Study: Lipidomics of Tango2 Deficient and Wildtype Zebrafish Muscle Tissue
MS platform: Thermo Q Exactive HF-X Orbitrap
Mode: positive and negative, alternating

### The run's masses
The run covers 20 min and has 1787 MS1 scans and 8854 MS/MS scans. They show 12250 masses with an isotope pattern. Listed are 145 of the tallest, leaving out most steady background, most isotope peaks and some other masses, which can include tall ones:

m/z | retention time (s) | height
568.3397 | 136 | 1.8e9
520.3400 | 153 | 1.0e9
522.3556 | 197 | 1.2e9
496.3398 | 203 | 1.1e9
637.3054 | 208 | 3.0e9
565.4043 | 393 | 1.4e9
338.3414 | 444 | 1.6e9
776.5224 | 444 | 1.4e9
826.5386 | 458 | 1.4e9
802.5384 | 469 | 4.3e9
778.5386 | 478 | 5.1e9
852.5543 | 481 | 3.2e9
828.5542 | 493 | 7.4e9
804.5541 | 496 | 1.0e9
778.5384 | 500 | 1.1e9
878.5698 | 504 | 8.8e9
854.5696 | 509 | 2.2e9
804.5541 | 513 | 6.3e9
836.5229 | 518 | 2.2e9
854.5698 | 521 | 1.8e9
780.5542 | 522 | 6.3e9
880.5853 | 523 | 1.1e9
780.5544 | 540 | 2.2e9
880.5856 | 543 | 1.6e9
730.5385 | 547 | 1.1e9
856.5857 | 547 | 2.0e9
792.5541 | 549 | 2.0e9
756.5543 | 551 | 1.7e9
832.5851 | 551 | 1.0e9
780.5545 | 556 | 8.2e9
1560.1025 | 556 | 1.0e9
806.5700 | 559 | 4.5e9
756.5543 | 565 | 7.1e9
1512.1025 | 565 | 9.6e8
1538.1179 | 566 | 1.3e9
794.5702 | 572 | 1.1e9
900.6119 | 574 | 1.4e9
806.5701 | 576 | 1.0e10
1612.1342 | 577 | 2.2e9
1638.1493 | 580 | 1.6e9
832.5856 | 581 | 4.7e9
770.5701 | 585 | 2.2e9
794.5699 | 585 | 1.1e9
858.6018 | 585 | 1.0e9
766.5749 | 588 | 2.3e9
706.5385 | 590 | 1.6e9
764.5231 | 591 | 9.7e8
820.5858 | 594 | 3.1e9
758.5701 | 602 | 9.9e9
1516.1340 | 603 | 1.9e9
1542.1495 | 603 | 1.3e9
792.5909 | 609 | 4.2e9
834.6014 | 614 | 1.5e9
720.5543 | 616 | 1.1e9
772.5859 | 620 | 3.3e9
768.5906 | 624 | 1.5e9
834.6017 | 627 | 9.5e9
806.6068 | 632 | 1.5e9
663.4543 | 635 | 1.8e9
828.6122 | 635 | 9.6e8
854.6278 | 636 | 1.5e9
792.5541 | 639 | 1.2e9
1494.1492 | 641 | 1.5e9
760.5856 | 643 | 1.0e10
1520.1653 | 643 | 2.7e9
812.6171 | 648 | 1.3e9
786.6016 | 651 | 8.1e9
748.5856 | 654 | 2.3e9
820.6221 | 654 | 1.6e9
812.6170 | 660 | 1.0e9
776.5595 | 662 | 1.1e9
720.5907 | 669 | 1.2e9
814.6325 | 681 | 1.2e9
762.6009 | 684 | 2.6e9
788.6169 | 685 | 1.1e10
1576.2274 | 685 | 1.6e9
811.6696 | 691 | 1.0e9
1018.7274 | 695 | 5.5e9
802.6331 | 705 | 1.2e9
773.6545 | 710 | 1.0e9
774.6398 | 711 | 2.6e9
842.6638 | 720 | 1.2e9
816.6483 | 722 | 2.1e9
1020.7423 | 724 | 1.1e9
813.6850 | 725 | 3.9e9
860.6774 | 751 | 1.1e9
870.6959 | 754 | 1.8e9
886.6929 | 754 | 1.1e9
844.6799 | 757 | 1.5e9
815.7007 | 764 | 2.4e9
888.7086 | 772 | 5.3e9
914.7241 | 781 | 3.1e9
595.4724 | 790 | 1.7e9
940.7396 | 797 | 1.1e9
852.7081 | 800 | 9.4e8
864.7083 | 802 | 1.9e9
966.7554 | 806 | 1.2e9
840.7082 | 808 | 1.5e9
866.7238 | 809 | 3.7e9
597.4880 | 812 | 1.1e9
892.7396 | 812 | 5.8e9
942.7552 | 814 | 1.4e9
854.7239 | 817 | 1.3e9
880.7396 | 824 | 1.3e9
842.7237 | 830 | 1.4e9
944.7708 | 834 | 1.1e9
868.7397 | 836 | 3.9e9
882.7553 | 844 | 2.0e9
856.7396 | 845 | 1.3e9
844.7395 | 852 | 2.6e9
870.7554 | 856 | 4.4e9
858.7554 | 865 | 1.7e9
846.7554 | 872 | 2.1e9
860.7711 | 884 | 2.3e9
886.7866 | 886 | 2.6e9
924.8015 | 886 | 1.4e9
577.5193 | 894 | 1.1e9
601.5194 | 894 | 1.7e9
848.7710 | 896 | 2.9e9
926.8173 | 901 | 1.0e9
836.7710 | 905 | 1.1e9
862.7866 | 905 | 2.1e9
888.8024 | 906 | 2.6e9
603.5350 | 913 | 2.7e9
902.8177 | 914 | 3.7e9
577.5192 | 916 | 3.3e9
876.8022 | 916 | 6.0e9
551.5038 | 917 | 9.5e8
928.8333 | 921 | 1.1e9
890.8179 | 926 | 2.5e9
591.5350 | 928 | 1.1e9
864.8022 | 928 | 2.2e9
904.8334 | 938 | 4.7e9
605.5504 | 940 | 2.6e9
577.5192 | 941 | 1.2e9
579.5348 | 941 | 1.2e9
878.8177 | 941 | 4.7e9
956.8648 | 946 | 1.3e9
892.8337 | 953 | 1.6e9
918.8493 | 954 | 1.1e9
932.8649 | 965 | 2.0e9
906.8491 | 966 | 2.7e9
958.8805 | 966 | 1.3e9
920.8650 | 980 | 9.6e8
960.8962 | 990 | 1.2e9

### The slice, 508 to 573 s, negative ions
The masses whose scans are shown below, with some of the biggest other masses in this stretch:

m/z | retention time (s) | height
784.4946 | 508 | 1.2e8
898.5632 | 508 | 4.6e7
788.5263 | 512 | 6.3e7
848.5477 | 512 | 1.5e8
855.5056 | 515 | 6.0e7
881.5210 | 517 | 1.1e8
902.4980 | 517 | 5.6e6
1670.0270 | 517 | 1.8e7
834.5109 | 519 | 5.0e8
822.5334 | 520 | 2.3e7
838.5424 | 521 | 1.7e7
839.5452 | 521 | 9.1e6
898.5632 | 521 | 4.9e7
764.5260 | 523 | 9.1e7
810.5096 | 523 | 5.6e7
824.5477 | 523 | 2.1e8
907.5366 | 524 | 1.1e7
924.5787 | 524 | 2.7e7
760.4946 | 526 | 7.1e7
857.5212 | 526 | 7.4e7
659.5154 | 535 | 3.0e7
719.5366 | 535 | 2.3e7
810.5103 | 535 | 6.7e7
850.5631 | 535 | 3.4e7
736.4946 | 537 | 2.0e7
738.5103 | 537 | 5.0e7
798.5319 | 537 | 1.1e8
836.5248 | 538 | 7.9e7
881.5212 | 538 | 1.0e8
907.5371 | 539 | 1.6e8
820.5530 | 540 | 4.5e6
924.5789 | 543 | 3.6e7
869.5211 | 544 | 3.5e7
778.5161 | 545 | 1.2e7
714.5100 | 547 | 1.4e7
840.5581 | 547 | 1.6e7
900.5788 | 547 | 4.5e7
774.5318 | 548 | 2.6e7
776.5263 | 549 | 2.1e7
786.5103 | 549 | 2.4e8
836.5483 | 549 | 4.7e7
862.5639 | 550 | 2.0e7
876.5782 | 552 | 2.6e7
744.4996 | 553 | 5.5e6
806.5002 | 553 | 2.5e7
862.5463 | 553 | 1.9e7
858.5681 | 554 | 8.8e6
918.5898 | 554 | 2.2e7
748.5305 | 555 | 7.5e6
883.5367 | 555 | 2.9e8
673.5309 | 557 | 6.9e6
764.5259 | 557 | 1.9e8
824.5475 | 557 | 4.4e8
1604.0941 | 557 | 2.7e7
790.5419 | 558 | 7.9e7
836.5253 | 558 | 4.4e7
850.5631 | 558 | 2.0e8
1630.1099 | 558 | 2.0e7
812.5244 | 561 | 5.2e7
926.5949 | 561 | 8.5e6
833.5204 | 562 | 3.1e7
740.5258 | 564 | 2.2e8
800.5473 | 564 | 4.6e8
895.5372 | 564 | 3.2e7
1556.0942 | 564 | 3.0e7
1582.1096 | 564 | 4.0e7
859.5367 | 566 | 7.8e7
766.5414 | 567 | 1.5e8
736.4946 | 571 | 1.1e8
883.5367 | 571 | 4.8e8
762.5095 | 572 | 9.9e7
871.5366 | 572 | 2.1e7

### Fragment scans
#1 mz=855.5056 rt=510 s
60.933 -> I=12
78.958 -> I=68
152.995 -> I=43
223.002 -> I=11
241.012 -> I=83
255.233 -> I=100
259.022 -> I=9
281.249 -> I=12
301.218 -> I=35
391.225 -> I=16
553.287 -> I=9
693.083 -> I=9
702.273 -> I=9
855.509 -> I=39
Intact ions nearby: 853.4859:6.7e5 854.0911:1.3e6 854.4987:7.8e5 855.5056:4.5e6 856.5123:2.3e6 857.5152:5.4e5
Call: Level 3: PI 16:0_20:5 | C45H77O13P | [M-H]-.
Peak formulas, by exact mass: 223.002 C6H8O7P-; 255.233 C16H31O2-; 281.249 C18H33O2-; 301.218 C20H29O2-; 855.509 precursor

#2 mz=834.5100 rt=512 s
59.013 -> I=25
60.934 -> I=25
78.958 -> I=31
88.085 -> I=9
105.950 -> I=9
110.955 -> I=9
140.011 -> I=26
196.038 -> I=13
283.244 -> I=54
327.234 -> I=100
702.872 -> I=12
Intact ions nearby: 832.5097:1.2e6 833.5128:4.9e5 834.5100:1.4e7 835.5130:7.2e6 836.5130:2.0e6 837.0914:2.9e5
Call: phosphatidylethanolamine; PE 22:6_22:6; C49H74NO8P; [M-H]-.
Peak formulas, by exact mass: 140.011 C6H4O4-•; 196.038 C9H8O5-•; 283.244 C21H31-; 327.234 C22H31O2-

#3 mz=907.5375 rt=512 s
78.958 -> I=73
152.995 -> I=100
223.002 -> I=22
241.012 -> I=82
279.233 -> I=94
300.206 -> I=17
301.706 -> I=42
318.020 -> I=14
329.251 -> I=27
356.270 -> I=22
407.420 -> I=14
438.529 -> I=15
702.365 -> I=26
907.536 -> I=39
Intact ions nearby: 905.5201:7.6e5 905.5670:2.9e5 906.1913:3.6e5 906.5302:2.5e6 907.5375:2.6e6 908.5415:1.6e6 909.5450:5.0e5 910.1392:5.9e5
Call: PI 18:2_22:5, C49H81O13P, [M-H]-; phosphatidylinositol by its class-specific fragments.
Peak formulas, by exact mass: 223.002 C6H8O7P-; 241.012 C6H10O8P-; 279.233 C18H31O2-; 329.251 C22H33O2-; 907.536 precursor

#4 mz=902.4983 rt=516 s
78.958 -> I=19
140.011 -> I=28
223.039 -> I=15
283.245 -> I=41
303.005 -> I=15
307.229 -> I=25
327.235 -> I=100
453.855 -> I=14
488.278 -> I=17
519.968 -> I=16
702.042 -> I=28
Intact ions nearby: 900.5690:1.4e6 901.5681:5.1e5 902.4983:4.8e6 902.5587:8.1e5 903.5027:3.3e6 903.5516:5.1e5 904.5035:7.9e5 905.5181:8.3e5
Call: Elutes with scan 2, and the two masses fit one molecule, C49H74NO8P, as [M-H]- there and [M-H+HCOONa]- here. A weak lead: PE 44:12, C49H74NO8P, [M-H+HCOONa]-. This ion alone may not settle the call. (p = 0.64).
Peak formulas, by exact mass: 140.011 C6H4O4-•; 283.245 C21H31-; 303.005 C12H9NaO6P-; 307.229 C19H31O3-; 327.235 C22H31O2-; 488.278 C22H44NNaO7P-

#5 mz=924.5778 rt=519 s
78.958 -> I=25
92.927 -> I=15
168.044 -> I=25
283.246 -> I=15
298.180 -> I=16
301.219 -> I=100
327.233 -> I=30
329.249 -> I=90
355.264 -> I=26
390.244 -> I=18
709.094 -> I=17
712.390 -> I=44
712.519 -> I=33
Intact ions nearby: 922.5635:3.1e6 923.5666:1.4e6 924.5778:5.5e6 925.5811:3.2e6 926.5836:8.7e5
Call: A weak lead: PC 44:11, C52H82NO8P, [M+HCOO]-. A better scan would help confirm this. (p = 0.67).
Peak formulas, by exact mass: 168.044 C4H11NO4P-; 298.180 C12H29NO5P-; 301.219 C20H29O2-; 327.233 C15H36O5P-; 329.249 C22H33O2-; 355.264 C17H40O5P-; 390.244 C19H37NO5P-; 712.519 C43H70NO7-

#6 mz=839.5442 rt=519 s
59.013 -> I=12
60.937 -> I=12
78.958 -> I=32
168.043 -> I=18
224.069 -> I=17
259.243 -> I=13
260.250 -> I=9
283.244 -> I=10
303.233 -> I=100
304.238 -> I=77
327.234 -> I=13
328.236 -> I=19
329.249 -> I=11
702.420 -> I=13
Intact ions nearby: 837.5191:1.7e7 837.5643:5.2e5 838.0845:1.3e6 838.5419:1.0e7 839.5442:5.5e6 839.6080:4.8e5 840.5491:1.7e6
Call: Ion formula C49H77NO8P-; adduct and structure open. The selected precursor is its M+1 isotope peak.

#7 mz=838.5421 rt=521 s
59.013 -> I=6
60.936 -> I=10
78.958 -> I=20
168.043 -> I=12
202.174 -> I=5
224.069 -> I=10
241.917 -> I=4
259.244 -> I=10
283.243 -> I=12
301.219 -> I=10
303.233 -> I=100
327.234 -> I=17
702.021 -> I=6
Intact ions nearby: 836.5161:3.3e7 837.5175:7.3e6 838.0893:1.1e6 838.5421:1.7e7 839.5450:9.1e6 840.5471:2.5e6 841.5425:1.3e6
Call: Likely formula C49H78NO8P ([M-H]-, ion C49H77NO8P-). (p = 0.95). Likely class: Glycerophospholipids.
Peak formulas, by exact mass: 168.043 C4H11NO4P-; 224.069 C7H15NO5P-; 259.244 C19H31-; 301.219 C20H29O2-; 303.233 C20H31O2-; 327.234 C22H31O2-
Chance of each structure for C49H78NO8P [M-H]-: 0.20 CCC=CCC=CCC=CCC=CCC=CCC=CCCC(=O)OC(COC(=O)CCCCCCC=CCC=CCC=CCC=CCC)COP(=O)(O)OCCN(C)C; 0.18 CCC=CCC=CCC=CCC=CCC=CCC=CCCC(=O)OCC(COP(=O)(O)OCCN(C)C)OC(=O)CCCCCCC=CCC=CCC=CCC=CCC; 0.62 not listed

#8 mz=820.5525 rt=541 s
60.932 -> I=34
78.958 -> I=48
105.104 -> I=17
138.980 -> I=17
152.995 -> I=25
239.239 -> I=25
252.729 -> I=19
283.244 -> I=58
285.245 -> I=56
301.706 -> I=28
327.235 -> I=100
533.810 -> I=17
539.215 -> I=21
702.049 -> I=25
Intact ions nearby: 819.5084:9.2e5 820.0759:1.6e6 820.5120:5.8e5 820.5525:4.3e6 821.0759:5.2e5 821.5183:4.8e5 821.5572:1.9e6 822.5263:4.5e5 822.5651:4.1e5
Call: Best ion formula, uncertain: C46H79NO9P-. A better scan would help confirm this.

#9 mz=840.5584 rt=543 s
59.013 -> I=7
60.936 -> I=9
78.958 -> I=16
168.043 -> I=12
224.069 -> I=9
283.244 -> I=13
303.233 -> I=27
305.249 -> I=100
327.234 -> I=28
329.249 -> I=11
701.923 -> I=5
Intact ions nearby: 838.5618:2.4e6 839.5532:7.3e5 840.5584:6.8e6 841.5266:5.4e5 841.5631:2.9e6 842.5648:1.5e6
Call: Likely formula C49H80NO8P ([M-H]-, ion C49H79NO8P-). (p = 0.95). Likely class: Glycerophospholipids.
Peak formulas, by exact mass: 168.043 C4H11NO4P-; 283.244 C21H31-; 303.233 C20H31O2-; 305.249 C20H33O2-; 327.234 C22H31O2-
Chance of each structure for C49H80NO8P [M-H]-: 0.19 CCC=CCC=CCC=CCC=CCC=CCC=CCCC(=O)OC(COC(=O)CCCCCCC=CCC=CCC=CCCCCC)COP(=O)(O)OCCN(C)C; 0.16 CCC=CCC=CCC=CCC=CCC=CCC=CCCC(=O)OCC(COP(=O)(O)OCCN(C)C)OC(=O)CCCCCCC=CCC=CCC=CCCCCC; 0.65 not listed

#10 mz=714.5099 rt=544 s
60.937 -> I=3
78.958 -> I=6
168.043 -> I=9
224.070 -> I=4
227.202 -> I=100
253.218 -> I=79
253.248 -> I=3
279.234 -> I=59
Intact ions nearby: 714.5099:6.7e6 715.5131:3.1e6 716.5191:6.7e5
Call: Ion formula C39H73NO8P-; adduct and structure open. (p = 0.98). Likely class: Glycerophospholipids.
Peak formulas, by exact mass: 168.043 C4H11NO4P-; 253.218 C16H29O2-; 279.234 C18H31O2-

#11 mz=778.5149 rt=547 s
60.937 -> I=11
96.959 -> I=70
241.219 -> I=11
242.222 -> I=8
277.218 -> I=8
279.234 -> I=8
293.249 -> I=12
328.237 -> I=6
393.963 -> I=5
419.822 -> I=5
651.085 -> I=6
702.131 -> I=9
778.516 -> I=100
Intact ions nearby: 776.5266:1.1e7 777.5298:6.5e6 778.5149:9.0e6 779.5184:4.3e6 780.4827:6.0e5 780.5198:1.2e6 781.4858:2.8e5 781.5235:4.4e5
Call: Best ion formula, uncertain: C40H76NO11S-.

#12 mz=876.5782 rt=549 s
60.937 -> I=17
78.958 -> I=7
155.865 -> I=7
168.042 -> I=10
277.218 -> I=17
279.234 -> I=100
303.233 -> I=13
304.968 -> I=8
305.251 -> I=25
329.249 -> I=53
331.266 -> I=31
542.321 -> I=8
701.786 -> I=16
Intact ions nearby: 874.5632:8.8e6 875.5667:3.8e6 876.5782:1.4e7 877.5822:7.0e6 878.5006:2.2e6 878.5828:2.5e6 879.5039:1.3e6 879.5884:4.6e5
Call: A weak lead: PC 40:7, C48H82NO8P, [M+HCOO]-. A better scan would help confirm this. (p = 0.66).
Peak formulas, by exact mass: 277.218 C18H29O2-; 279.234 C18H31O2-; 305.251 C20H33O2-; 329.249 C22H33O2-; 331.266 C22H35O2-

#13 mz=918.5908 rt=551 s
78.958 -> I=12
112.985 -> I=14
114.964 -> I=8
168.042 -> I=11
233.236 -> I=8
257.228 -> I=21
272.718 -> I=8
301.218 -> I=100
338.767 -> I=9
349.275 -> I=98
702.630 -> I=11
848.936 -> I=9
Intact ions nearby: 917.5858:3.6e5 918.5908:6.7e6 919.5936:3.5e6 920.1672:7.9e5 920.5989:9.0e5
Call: Likely formula C50H84NO9P ([M+HCOO]-, ion C51H85NO11P-). (p = 0.82).
Peak formulas, by exact mass: 257.228 C19H29-; 301.218 C20H29O2-; 349.275 C22H37O3-
Chance of each structure for C50H84NO9P [M+HCOO]-: 0.07 CCC=CCC=CCC=CCC=CCC=CCCCC(=O)OC(COC(=O)CCCCCCCCCCc1oc(CCCCC)c(C)c1C)COP(=O)([O-])OCC[N+](C)(C)C (in silico); 0.04 CCC=CCC=CCC=CCC=CCC=CCCCC(=O)OCC(COP(=O)([O-])OCC[N+](C)(C)C)OC(=O)CCCCCCCCCCc1oc(CCCCC)c(C)c1C (in silico); 0.89 not listed

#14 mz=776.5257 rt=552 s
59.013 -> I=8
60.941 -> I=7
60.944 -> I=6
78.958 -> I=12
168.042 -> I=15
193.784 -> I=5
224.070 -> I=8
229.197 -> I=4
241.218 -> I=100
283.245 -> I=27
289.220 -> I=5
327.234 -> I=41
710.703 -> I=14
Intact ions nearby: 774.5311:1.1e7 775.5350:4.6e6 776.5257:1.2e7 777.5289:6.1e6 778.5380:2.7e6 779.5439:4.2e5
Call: Likely formula C44H76NO8P ([M-H]-, ion C44H75NO8P-). (p = 0.93). Likely class: Glycerophospholipids.
Peak formulas, by exact mass: 224.070 C7H15NO5P-; 229.197 C17H25-; 241.218 C15H29O2-; 283.245 C21H31-; 289.220 C19H29O2-; 327.234 C22H31O2-
Chance of each structure for C44H76NO8P [M-H]-: 0.18 CCC=CCC=CCC=CCC=CCC=CCC=CCCC(=O)OCC(COP(=O)(O)OCCN(C)C)OC(=O)CCCCCCCCCCCCCC; 0.17 CCC=CCC=CCC=CCC=CCC=CCC=CCCC(=O)OC(COC(=O)CCCCCCCCCCCCCC)COP(=O)(O)OCCN(C)C; 0.65 not listed

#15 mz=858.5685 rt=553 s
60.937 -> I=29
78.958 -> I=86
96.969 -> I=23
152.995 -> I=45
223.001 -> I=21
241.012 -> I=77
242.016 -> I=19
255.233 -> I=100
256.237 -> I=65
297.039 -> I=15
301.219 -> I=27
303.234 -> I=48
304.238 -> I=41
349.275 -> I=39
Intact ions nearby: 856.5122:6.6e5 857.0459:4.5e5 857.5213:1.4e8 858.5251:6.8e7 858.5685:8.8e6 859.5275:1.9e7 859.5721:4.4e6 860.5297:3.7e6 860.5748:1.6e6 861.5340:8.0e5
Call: Best ion formula, uncertain: C49H81NO9P-. This ion alone may not settle the call. The spectrum may be mixed.

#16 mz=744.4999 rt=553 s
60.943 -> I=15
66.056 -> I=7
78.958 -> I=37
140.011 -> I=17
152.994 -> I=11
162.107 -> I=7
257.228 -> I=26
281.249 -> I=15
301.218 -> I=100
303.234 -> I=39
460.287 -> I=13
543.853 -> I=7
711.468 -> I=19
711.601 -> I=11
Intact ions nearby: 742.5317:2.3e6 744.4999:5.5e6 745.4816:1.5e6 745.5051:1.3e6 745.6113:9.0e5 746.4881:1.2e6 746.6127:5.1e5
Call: Likely formula C43H72NO7P ([M-H]-, ion C43H71NO7P-). (p = 0.84).
Peak formulas, by exact mass: 257.228 C19H29-; 281.249 C18H33O2-; 301.218 C20H29O2-; 303.234 C20H31O2-; 460.287 C23H43NO6P-; 711.468 C42H66NO6P-•

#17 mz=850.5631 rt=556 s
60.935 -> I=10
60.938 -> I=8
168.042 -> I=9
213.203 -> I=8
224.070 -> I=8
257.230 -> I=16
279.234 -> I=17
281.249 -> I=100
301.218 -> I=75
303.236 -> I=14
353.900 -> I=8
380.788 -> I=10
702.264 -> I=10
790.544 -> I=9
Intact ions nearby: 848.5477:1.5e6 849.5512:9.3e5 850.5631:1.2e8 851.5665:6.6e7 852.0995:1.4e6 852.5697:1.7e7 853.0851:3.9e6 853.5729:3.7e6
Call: Lipid: PC 18:1_20:5 (C46H80NO8P, [M+HCOO]-). Double-bond positions are not determined.
Peak formulas, by exact mass: 224.070 C7H15NO5P-; 257.230 C19H29-; 279.234 C18H31O2-; 301.218 C20H29O2-; 790.544 C45H77NO8P- (loss of C2H4O2)

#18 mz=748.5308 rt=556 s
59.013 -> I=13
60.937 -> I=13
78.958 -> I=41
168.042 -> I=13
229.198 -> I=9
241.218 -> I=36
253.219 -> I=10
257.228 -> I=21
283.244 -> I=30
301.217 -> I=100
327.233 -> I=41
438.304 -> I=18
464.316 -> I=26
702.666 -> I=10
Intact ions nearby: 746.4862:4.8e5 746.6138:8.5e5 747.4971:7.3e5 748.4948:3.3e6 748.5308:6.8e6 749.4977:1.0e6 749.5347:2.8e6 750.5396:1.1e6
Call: Best ion formula, uncertain: C43H75NO7P-.

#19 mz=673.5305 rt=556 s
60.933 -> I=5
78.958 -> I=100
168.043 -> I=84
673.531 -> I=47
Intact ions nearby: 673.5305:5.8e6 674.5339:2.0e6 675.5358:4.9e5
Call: Best ion formula, uncertain: C37H74N2O6P-. This ion alone may not settle the call.

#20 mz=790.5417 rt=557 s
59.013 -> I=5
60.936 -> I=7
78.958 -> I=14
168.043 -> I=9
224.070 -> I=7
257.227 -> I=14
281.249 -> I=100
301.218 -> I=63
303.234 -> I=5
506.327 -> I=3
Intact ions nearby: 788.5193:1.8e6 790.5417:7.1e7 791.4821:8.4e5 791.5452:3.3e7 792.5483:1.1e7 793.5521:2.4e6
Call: Likely formula C45H78NO8P ([M-H]-, ion C45H77NO8P-). (p = 0.98). Likely class: Glycerophospholipids.
Peak formulas, by exact mass: 224.070 C7H15NO5P-; 281.249 C18H33O2-; 301.218 C20H29O2-; 303.234 C20H31O2-

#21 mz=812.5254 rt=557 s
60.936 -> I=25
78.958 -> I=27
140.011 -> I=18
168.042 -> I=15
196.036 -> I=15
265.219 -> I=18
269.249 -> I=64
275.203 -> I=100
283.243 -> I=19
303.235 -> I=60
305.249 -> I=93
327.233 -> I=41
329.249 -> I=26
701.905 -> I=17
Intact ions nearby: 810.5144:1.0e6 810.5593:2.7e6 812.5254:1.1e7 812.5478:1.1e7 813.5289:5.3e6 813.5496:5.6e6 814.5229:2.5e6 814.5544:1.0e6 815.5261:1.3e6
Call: Elutes with scan 20, and the two masses fit one molecule, C45H78NO8P, as [M-H]- there and [M+Na-2H]- here. Going by this scan only: Level 3: PE 42:9 | C47H76NO8P | [M-H]-.
Peak formulas, by exact mass: 140.011 C6H4O4-•; 265.219 C17H29O2-; 269.249 C17H33O2-; 275.203 C18H27O2-; 303.235 C20H31O2-; 305.249 C20H33O2-; 327.233 C15H36O5P-; 329.249 C22H33O2-

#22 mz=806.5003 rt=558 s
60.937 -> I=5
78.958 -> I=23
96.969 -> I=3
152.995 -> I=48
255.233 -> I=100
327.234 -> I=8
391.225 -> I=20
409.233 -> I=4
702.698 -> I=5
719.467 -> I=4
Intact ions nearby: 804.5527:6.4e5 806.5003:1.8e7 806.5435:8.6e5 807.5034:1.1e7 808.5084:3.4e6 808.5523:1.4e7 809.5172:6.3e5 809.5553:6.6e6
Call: Ion formula C44H73NO10P-; adduct and structure open. (p = 0.97). Likely class: Glycerophospholipids. A better scan would help confirm this.
Peak formulas, by exact mass: 255.233 C16H31O2-; 327.234 C22H31O2-; 719.467 C41H68O8P- (loss of C3H5NO2)

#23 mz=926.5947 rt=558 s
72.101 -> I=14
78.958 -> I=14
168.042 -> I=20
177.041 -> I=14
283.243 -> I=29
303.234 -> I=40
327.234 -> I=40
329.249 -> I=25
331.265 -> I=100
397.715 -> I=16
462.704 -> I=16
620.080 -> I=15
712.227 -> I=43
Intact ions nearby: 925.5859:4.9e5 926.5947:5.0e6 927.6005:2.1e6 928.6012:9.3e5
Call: Likely formula C51H82NO8P ([M+CH3COO]-, ion C53H85NO10P-). A better scan would help confirm this. (p = 0.75).
Peak formulas, by exact mass: 177.041 C6H9O6-; 303.234 C20H31O2-; 327.234 C22H31O2-; 331.265 C22H35O2-

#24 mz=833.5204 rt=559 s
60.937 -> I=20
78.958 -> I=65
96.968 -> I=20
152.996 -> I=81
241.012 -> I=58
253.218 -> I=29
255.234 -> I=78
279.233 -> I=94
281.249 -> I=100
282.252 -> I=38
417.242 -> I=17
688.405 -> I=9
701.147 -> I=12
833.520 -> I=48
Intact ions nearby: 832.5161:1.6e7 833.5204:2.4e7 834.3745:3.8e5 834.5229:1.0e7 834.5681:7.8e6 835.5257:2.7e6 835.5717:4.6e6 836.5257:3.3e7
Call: PI 34:2, C43H79O13P, [M-H]-; phosphatidylinositol by its class-specific fragments.
Peak formulas, by exact mass: 152.996 C3H6O5P-; 253.218 C16H29O2-; 255.234 C16H31O2-; 279.233 C18H31O2-; 281.249 C18H33O2-; 417.242 C21H38O6P-; 833.520 precursor

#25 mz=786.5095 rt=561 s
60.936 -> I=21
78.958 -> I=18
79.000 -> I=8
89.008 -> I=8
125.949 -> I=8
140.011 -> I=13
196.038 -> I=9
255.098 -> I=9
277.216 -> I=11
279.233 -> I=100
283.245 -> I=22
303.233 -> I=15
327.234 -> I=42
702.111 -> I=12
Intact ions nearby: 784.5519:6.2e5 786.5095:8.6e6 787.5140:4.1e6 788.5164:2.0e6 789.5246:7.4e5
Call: [M-H]- of PE 40:8, C45H74NO8P (rule-based lipid annotation).
Peak formulas, by exact mass: 140.011 C2H7NO4P-; 196.038 C5H11NO5P-; 279.233 C18H31O2-; 283.245 C21H31-; 327.234 C22H31O2-

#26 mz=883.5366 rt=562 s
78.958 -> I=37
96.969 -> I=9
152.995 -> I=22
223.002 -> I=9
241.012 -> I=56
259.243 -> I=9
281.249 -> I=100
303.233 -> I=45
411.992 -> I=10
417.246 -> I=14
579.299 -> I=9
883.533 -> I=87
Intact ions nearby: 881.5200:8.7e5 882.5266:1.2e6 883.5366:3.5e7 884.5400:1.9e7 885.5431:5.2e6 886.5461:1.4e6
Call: PI 18:1_20:4, C47H81O13P, [M-H]-; phosphatidylinositol by its class-specific fragments. Chain lengths come from the fragments; sn-positions and double-bond positions are open.
Peak formulas, by exact mass: 223.002 C6H8O7P-; 241.012 C6H10O8P-; 303.233 C20H31O2-; 417.246 C28H33O3-; 883.533 precursor

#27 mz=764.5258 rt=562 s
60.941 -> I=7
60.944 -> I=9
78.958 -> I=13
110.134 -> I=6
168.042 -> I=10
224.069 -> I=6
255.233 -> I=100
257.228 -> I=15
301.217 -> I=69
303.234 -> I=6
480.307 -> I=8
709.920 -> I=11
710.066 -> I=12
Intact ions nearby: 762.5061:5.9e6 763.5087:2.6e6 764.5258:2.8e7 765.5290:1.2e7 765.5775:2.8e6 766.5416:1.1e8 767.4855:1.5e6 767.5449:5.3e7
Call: Ion formula C43H75NO8P-; adduct and structure open.

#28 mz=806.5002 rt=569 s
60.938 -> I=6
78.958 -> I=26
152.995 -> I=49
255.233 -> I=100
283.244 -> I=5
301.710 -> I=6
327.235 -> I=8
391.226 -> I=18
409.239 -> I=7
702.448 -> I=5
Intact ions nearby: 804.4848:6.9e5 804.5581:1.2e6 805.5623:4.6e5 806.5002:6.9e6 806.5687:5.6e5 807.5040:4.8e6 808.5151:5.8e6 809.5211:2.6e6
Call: Ion formula C44H73NO10P-; adduct and structure open. (p = 0.99). Likely class: Glycerophospholipids.
Peak formulas, by exact mass: 255.233 C16H31O2-; 283.244 C21H31-; 327.235 C22H31O2-; 391.226 C19H36O6P-

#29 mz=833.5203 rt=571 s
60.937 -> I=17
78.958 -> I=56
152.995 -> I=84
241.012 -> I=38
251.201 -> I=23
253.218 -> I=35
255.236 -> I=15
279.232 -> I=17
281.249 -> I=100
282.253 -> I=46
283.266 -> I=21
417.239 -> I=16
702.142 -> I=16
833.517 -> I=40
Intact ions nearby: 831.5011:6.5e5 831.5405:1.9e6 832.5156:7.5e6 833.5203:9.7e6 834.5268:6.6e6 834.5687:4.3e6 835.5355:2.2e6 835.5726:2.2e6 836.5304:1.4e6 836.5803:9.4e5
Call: Level 3: PI 34:2 | C43H79O13P | [M-H]-.
Peak formulas, by exact mass: 241.012 C6H10O8P-; 253.218 C16H29O2-; 281.249 C18H33O2-; 283.266 C18H35O2-; 833.517 precursor

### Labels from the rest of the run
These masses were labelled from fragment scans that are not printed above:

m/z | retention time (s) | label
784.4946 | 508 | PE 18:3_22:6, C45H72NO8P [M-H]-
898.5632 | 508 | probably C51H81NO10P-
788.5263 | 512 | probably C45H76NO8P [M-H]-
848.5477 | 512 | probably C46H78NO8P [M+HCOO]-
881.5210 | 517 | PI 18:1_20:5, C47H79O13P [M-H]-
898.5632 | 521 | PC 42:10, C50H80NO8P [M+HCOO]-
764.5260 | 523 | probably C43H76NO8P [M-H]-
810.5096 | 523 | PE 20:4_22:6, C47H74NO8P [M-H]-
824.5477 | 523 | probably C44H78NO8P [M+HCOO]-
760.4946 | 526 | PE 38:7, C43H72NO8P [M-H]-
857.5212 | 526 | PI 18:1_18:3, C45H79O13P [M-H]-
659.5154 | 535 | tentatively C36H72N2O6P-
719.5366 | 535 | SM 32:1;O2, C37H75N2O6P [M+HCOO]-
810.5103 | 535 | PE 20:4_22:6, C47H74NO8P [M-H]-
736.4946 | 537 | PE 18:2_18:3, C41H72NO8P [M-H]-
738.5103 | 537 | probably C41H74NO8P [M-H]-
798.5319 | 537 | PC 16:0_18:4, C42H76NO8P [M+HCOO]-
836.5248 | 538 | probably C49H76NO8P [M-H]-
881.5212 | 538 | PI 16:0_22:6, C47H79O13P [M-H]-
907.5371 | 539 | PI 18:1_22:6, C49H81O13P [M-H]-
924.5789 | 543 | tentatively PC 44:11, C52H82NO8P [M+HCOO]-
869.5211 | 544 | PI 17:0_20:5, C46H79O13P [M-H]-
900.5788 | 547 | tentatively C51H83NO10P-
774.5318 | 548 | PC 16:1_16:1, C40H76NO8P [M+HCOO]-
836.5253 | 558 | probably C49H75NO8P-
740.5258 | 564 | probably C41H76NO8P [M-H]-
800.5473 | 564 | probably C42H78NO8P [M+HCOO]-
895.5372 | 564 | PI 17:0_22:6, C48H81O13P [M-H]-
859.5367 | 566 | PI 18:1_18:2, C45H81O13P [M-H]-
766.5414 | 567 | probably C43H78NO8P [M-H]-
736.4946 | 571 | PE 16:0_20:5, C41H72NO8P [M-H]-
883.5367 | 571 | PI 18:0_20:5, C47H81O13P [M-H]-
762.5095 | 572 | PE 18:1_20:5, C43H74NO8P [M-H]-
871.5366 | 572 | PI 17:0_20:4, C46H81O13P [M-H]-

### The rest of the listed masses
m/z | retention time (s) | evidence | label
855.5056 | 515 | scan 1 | PI 16:0_20:5, C45H77O13P [M-H]-
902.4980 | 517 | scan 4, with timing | probably [M-H+HCOONa]- of the molecule that gives 834.5109 (PE 22:6_22:6)
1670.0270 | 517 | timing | probably [2M-H]- of the molecule that gives 834.5109 (PE 22:6_22:6)
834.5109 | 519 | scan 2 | PE 22:6_22:6, C49H74NO8P [M-H]-
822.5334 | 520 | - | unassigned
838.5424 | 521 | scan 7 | probably C49H78NO8P [M-H]-
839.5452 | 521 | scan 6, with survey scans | probably an isotope peak of 838.5424
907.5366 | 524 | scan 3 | PI 18:2_22:5, C49H81O13P [M-H]-
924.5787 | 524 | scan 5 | tentatively PC 44:11, C52H82NO8P [M+HCOO]-
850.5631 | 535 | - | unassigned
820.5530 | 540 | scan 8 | tentatively C46H79NO9P-
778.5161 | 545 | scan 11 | tentatively C40H76NO11S-
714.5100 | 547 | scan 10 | C39H73NO8P-
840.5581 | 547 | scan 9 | probably C49H80NO8P [M-H]-
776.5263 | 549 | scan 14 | probably C44H76NO8P [M-H]-
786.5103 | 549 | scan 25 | PE 40:8, C45H74NO8P [M-H]-
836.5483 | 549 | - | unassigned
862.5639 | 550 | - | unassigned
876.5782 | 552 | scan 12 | tentatively PC 40:7, C48H82NO8P [M+HCOO]-
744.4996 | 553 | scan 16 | probably C43H72NO7P [M-H]-
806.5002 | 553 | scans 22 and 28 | probably C44H73NO10P-
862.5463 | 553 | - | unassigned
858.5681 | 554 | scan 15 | tentatively C49H81NO9P- (the spectrum may be mixed)
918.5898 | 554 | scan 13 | probably C50H84NO9P [M+HCOO]-
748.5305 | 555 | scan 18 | tentatively C43H75NO7P-
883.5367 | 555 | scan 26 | PI 18:1_20:4, C47H81O13P [M-H]-
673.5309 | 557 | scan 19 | tentatively C37H74N2O6P-
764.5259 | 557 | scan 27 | probably C43H75NO8P-
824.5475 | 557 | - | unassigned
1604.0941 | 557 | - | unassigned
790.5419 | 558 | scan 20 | probably C45H78NO8P [M-H]-
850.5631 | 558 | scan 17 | PC 18:1_20:5, C46H80NO8P [M+HCOO]-
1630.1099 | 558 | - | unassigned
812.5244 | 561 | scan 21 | PE 42:9, C47H76NO8P [M-H]-
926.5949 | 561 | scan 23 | probably C51H82NO8P [M+CH3COO]-
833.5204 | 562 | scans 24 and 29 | PI 34:2, C43H79O13P [M-H]-
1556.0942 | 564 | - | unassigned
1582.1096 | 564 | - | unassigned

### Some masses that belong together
- At 519 s, 3 masses probably come from one molecule, PE 22:6_22:6 (C49H74NO8P): 834.5109 [M-H]-, 902.4980 [M-H+HCOONa]- and 1670.0270 [2M-H]-.